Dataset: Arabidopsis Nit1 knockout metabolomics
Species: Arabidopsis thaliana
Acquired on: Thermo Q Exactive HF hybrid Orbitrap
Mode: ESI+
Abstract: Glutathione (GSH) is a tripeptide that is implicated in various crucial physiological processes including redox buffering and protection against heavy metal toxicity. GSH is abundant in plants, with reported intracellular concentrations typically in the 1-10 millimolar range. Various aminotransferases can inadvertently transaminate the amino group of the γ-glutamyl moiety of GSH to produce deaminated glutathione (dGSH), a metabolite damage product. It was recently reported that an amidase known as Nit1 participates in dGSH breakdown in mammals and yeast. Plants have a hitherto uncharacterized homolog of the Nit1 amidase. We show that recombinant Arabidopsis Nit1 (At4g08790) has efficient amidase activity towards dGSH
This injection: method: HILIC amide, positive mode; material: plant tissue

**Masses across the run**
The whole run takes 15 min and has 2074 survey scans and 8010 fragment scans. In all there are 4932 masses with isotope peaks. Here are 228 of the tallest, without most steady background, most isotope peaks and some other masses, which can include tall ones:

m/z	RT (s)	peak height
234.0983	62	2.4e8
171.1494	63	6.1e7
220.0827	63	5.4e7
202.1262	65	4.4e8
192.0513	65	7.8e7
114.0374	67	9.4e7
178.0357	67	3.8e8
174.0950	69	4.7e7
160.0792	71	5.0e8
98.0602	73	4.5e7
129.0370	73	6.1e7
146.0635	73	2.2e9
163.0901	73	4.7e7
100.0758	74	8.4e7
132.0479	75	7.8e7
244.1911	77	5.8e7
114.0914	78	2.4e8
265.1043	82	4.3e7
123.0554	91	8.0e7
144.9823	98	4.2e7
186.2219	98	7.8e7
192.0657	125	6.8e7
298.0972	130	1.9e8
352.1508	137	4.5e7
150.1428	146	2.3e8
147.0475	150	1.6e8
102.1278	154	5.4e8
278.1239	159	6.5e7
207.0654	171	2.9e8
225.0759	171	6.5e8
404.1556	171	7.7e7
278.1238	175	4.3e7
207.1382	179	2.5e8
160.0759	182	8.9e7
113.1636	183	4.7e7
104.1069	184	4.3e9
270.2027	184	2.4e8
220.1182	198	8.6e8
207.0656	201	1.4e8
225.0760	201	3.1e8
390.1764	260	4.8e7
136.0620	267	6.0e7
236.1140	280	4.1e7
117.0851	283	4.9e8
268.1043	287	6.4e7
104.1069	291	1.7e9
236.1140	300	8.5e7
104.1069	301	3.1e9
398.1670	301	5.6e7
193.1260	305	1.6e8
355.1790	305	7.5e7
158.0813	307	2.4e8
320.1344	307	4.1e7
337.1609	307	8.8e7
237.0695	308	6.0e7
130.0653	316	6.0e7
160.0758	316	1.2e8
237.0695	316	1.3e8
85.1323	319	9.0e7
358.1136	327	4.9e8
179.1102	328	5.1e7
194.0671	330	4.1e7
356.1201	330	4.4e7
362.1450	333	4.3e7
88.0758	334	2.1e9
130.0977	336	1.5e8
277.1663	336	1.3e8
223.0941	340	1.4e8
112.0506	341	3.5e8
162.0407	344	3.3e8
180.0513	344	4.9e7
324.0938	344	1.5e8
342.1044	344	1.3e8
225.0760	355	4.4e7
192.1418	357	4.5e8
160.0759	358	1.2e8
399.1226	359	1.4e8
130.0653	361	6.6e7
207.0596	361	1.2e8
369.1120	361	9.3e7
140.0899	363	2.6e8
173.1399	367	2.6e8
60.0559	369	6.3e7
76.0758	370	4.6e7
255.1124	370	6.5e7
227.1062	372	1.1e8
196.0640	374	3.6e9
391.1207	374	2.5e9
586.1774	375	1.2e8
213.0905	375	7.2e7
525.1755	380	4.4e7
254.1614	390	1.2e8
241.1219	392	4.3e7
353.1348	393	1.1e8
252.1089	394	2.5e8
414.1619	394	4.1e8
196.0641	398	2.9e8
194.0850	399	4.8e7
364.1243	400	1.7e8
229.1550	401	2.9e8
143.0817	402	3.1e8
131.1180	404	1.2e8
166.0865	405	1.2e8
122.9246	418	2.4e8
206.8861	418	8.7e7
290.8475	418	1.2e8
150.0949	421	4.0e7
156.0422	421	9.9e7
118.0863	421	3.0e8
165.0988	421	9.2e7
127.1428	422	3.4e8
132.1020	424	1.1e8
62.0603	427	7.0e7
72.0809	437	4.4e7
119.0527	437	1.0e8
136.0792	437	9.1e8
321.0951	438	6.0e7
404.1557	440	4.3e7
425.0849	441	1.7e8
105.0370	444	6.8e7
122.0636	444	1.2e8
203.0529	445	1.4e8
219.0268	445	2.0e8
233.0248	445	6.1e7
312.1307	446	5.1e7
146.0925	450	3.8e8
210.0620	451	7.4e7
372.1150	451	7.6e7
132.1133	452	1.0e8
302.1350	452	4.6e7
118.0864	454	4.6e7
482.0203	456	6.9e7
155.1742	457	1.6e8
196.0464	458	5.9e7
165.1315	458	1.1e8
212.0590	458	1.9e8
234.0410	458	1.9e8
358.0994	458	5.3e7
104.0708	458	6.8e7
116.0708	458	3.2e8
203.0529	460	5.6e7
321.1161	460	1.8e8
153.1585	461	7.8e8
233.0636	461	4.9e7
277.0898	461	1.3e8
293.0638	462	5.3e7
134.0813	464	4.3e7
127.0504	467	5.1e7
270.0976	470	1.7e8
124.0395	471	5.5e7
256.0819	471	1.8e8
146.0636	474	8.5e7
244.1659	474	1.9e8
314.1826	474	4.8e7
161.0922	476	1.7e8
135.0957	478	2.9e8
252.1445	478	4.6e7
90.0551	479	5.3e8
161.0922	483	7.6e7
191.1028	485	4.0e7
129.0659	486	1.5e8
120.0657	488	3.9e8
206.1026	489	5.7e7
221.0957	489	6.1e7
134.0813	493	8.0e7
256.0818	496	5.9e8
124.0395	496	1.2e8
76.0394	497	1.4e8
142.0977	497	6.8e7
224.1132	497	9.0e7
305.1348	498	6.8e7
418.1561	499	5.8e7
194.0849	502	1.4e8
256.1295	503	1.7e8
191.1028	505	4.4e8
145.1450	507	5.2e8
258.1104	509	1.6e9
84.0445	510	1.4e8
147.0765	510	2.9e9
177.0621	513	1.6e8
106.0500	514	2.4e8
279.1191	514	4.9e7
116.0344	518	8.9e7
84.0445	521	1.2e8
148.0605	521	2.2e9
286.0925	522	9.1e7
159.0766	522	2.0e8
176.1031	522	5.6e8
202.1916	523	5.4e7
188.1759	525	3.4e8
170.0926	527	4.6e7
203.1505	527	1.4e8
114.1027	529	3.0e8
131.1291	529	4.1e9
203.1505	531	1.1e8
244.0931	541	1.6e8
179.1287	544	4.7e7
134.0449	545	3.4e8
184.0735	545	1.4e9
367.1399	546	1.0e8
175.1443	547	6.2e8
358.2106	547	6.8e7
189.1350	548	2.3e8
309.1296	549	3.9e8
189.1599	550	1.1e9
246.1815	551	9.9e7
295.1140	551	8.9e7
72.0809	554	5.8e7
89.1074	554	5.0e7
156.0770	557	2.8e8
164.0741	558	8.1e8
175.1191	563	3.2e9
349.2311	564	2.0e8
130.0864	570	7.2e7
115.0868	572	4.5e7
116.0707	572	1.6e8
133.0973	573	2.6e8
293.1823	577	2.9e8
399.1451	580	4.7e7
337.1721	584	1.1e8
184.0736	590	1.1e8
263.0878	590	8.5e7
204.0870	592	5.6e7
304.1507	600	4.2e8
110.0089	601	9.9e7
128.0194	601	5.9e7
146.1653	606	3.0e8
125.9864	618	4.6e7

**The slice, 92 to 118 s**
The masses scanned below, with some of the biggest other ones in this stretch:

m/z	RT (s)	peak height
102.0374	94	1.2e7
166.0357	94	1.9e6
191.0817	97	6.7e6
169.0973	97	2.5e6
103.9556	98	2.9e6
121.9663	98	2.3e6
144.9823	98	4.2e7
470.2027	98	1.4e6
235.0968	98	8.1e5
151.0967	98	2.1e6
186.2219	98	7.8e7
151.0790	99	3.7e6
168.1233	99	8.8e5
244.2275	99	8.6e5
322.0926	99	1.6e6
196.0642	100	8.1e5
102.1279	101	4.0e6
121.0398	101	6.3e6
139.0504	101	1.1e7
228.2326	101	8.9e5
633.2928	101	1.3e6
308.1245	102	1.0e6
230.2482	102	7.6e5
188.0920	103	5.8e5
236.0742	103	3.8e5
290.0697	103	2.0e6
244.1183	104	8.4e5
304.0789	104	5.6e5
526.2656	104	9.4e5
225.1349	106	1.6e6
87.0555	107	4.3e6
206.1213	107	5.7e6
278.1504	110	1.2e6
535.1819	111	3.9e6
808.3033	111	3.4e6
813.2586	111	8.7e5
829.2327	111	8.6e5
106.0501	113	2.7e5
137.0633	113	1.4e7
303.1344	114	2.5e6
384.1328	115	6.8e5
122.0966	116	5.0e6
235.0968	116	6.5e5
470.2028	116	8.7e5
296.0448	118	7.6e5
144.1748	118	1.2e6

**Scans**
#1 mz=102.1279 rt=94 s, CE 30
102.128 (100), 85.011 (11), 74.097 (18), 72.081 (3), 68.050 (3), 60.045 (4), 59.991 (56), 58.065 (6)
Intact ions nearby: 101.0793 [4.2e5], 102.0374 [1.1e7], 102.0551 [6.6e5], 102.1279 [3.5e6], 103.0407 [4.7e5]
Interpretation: Assigned product ions: 74.097 C4H12N+, 72.081 C4H10N+, 58.065 C3H8N+. Ion formula C6H16N+; adduct and structure open. The spectrum may be mixed.

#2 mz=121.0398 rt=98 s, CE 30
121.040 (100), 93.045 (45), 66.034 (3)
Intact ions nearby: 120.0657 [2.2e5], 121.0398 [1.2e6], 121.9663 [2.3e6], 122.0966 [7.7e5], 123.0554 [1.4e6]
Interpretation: Assigned ions: 93.045 C5H5N2+, 66.034 C4H4N+. Ion formula C6H5N2O+; adduct and structure open.
Chance of each structure for C6H4N2O [M+H]+: 2-formylpyrrole-1-carbonitrile, N#Cn1cccc1C=O: 0.04; pyrrolo[1,2-a]imidazol-5-one, O=C1C=Cc2nccn21: 0.04; 5-formyl-1H-pyrrole-2-carbonitrile, N#Cc1ccc(C=O)[nH]1: 0.04; none of these: 0.88

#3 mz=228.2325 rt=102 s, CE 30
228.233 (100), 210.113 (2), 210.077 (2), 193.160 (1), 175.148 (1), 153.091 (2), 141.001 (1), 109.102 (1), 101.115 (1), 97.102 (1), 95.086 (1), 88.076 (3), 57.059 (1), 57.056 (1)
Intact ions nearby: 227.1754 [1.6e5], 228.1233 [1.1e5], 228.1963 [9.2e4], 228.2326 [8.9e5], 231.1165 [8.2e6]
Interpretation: Tentative composition C14H30NO+.

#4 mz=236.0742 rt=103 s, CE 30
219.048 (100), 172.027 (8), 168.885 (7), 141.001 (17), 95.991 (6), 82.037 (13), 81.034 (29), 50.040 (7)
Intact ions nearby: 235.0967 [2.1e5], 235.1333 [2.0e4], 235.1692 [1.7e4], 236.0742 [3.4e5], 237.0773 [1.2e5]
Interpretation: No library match. No confident formula. Losses from the precursor: NH3 to 219.048. Small ions: 81.034 C5H5O+.

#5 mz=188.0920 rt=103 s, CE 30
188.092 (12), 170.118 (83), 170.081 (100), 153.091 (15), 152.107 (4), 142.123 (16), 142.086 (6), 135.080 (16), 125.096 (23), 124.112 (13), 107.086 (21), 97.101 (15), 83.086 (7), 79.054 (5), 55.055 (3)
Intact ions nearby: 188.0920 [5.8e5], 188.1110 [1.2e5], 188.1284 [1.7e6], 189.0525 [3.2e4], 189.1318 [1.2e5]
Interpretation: [M+H]+ of C8H13NO4; best candidate, uncertain: 4-morpholin-4-yl-4-oxobutanoic acid, O=C(O)CCC(=O)N1CCOCC1. The spectrum may be mixed.

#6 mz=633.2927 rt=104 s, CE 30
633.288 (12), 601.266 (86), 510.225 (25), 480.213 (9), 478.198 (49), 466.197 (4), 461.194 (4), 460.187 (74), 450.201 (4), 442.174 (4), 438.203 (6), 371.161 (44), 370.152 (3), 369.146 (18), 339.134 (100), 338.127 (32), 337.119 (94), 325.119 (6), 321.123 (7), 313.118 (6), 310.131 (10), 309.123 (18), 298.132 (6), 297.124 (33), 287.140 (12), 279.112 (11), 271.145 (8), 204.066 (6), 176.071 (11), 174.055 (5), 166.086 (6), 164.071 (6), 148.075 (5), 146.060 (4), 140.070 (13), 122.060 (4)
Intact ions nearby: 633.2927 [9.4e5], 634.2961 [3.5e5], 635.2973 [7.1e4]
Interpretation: Assigned product ions: 339.134 C19H19N2O4+, 337.119 C19H17N2O4+. [M+H]+ of C34H40N4O8; best candidate, uncertain: C=CC1=C(C)C(Cc2[nH]c(C3c4[nH]c(CC5NC(=O)C(C)=C5CCO)c(C)c4C(=O)C3C(=O)OC)c(CCC(=O)O)c2C)NC1=O.
Chance of each structure for C34H40N4O8 [M+H]+: C=CC1=C(C)C(Cc2[nH]c(C3c4[nH]c(CC5NC(=O)C(C)=C5CCO)c(C)c4C(=O)C3C(=O)OC)c(CCC(=O)O)c2C)NC1=O: 0.67; none of these: 0.33

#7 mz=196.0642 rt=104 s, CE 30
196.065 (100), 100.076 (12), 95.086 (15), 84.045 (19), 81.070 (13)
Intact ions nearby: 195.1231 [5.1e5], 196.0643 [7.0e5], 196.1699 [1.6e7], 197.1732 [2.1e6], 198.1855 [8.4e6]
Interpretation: [M+H]+ of C6H13NO4S, probably MES, O=S(=O)(O)CCN1CCOCC1. The spectrum may be mixed.
Chance of each structure for C6H13NO4S [M+H]+: MES, O=S(=O)(O)CCN1CCOCC1: 0.75; none of these: 0.25

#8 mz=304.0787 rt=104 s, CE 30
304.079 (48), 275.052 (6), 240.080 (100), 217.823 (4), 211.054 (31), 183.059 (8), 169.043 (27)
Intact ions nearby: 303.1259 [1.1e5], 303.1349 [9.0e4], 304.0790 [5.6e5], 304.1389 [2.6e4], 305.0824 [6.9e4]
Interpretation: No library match. Formula candidates: C11H18N3O3S2+ 0.76. If right, neutral C11H17N3O3S2, [M+H]+.

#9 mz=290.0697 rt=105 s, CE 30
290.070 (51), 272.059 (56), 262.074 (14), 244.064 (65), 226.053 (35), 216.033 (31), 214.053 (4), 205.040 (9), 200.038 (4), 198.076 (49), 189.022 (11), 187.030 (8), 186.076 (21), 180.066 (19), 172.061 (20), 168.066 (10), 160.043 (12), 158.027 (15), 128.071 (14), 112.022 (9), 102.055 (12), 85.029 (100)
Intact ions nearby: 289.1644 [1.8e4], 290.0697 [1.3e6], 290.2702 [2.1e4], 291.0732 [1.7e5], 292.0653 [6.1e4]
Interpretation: Fragments: 272.059 C11H14NO5S+, 244.064 C10H14NO4S+, 226.053 C10H12NO3S+, 216.033 C8H10NO4S+, 198.076 C9H12NO4+, 85.029 C4H5O2+. Ion C11H16NO6S+, likely [M+H]+ of C11H15NO6S; structure open.

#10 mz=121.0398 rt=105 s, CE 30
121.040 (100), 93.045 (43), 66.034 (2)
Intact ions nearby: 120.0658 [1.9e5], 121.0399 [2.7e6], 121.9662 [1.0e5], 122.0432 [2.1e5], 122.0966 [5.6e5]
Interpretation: Ion formula C6H5N2O+; adduct and structure open.
Chance of each structure for C6H4N2O [M+H]+: 2-formylpyrrole-1-carbonitrile, N#Cn1cccc1C=O: 0.04; pyrrolo[1,2-a]imidazol-5-one, O=C1C=Cc2nccn21: 0.04; 5-formyl-1H-pyrrole-2-carbonitrile, N#Cc1ccc(C=O)[nH]1: 0.04; none of these: 0.88

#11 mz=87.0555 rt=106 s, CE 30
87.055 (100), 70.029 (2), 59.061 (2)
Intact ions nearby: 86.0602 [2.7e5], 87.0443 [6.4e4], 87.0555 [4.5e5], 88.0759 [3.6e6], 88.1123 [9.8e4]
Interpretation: Ion C3H7N2O+, likely [M+H]+ of C3H6N2O; structure open.

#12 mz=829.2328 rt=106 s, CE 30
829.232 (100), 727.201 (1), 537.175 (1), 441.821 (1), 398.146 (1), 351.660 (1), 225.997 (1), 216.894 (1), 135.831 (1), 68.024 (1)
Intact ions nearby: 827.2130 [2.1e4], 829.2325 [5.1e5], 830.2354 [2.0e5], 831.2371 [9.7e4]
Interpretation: Ion formula C38H46KO18+; adduct and structure open. Another ion of the same compound would help confirm this.

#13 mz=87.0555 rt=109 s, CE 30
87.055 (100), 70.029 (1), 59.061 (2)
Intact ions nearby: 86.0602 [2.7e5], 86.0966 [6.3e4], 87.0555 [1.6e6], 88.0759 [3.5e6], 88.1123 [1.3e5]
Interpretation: Ion C3H7N2O+, likely [M+H]+ of C3H6N2O; structure open.

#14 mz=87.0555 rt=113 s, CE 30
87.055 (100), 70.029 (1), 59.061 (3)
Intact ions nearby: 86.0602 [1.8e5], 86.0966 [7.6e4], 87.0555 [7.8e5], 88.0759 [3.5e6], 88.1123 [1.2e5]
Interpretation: Ion formula C3H7N2O+; adduct and structure open. A better scan would help confirm this.
Chance of each structure for C3H6N2O [M+H]+: 2-Imidazolidinone, O=C1NCCN1: 0.11; 2-aminoprop-2-enamide, C=C(N)C(N)=O: 0.09; N-(1-aminoethylidene)formamide, CC(N)=NC=O: 0.07; 3-(methylamino)aziridin-2-one, CNC1NC1=O: 0.04; 3-oxopropanimidamide, N=C(N)CC=O: 0.04; none of these: 0.65

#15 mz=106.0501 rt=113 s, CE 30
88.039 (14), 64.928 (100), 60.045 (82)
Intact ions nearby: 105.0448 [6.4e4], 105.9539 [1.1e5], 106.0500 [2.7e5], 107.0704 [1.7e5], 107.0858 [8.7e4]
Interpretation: Peaks explained: 88.039 C3H6NO2+, 60.045 C2H6NO+. Ion C3H8NO3+, likely [M+H]+ of C3H7NO3; structure open. Much of the strong signal is not assigned to this ion.

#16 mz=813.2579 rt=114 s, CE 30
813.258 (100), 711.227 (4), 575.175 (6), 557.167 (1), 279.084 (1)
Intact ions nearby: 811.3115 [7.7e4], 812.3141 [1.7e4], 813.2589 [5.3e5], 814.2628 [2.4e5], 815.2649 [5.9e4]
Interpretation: Appears at about the same time as scan 12, and the two masses fit one molecule, C38H46O18, as [M+K]+ there and [M+Na]+ here. So this ion is probably C38H46NaO18+.

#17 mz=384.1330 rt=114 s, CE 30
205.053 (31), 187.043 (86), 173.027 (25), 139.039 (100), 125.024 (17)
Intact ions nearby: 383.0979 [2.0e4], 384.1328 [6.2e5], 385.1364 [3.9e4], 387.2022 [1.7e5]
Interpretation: Ion C14H26NO9S+, likely [M+NH4]+ of C14H22O9S; structure open.

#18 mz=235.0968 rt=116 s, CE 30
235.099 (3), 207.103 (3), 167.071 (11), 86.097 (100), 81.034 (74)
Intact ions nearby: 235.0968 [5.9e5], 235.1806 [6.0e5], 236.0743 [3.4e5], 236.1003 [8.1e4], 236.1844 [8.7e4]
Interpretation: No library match. No confident formula. Small ions: 167.071 C9H11O3+, 86.097 C5H12N+, 81.034 C5H5O+. Commonly read as 86.097 (leucine or isoleucine immonium), though other structures fit. The spectrum may be mixed.

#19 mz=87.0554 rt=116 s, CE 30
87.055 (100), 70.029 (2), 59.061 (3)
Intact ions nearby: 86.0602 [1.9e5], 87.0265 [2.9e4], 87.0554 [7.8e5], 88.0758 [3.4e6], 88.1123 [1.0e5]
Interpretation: Fragment formulas: 70.029 C3H4NO+, 59.061 C2H7N2+. Ion formula C3H7N2O+; adduct and structure open.
Chance of each structure for C3H6N2O [M+H]+: 2-Imidazolidinone, O=C1NCCN1: 0.12; 2-aminoprop-2-enamide, C=C(N)C(N)=O: 0.10; N-(1-aminoethylidene)formamide, CC(N)=NC=O: 0.08; 3-(methylamino)aziridin-2-one, CNC1NC1=O: 0.05; 3-oxopropanimidamide, N=C(N)CC=O: 0.04; none of these: 0.61

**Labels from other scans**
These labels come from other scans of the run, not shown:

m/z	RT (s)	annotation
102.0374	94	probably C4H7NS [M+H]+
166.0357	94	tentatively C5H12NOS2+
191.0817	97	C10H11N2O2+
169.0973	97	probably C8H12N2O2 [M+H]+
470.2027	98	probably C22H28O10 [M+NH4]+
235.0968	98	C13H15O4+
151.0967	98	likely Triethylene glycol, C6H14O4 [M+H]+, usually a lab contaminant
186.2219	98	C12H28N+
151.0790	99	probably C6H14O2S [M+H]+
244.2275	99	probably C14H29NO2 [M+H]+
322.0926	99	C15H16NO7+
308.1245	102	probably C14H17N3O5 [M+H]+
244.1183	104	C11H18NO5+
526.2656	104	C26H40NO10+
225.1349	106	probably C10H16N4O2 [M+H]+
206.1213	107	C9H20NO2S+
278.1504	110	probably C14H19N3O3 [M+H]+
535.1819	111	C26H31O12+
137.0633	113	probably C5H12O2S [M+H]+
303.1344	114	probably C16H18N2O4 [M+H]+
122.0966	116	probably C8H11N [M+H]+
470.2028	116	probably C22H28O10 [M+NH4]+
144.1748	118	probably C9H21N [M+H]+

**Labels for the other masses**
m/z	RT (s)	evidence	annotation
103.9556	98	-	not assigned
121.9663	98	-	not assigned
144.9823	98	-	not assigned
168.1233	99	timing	probably [M+NH4]+ of the molecule that gives 151.0967 (likely Triethylene glycol), usually a lab contaminant
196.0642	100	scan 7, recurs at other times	likely MES, C6H13NO4S [M+H]+ (the spectrum may be mixed), usually a lab contaminant (perhaps background, or a peak's tail)
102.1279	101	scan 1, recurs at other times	probably C6H16N+ (the spectrum may be mixed) (perhaps background, or a peak's tail)
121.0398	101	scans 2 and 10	C6H5N2O+
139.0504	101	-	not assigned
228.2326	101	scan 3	tentatively C14H30NO+
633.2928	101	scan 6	tentatively C=CC1=C(C)C(Cc2[nH]c(C3c4[nH]c(CC5NC(=O)C(C)=C5CCO)c(C)c4C(=O)C3C(=O)OC)c(CCC(=O)O)c2C)NC1=O, C34H40N4O8 [M+H]+
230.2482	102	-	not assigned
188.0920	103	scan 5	tentatively 4-morpholin-4-yl-4-oxobutanoic acid, C8H13NO4 [M+H]+ (the spectrum may be mixed)
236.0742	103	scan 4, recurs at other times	not assigned (perhaps background, or a peak's tail)
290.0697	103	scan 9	probably C11H15NO6S [M+H]+
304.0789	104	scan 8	not assigned
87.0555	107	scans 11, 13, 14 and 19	probably C3H6N2O [M+H]+
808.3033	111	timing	probably [M+NH4]+ of the molecule that gives 813.2586 (C38H46O18)
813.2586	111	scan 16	probably C38H46O18 [M+Na]+
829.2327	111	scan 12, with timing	probably [M+K]+ of the molecule that gives 813.2586 (C38H46O18)
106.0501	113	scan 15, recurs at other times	probably C3H7NO3 [M+H]+ (the spectrum may be mixed) (perhaps background, or a peak's tail)
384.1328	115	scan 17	probably C14H22O9S [M+NH4]+
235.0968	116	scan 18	not assigned
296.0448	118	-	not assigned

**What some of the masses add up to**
- At 98 s, 2 masses probably come from one molecule, likely Triethylene glycol (C6H14O4), usually a lab contaminant: 151.0967 [M+H]+ and 168.1233 [M+NH4]+.
- At 111 s, 3 masses probably come from one molecule, C38H46O18: 813.2586 [M+Na]+, 808.3033 [M+NH4]+ and 829.2327 [M+K]+.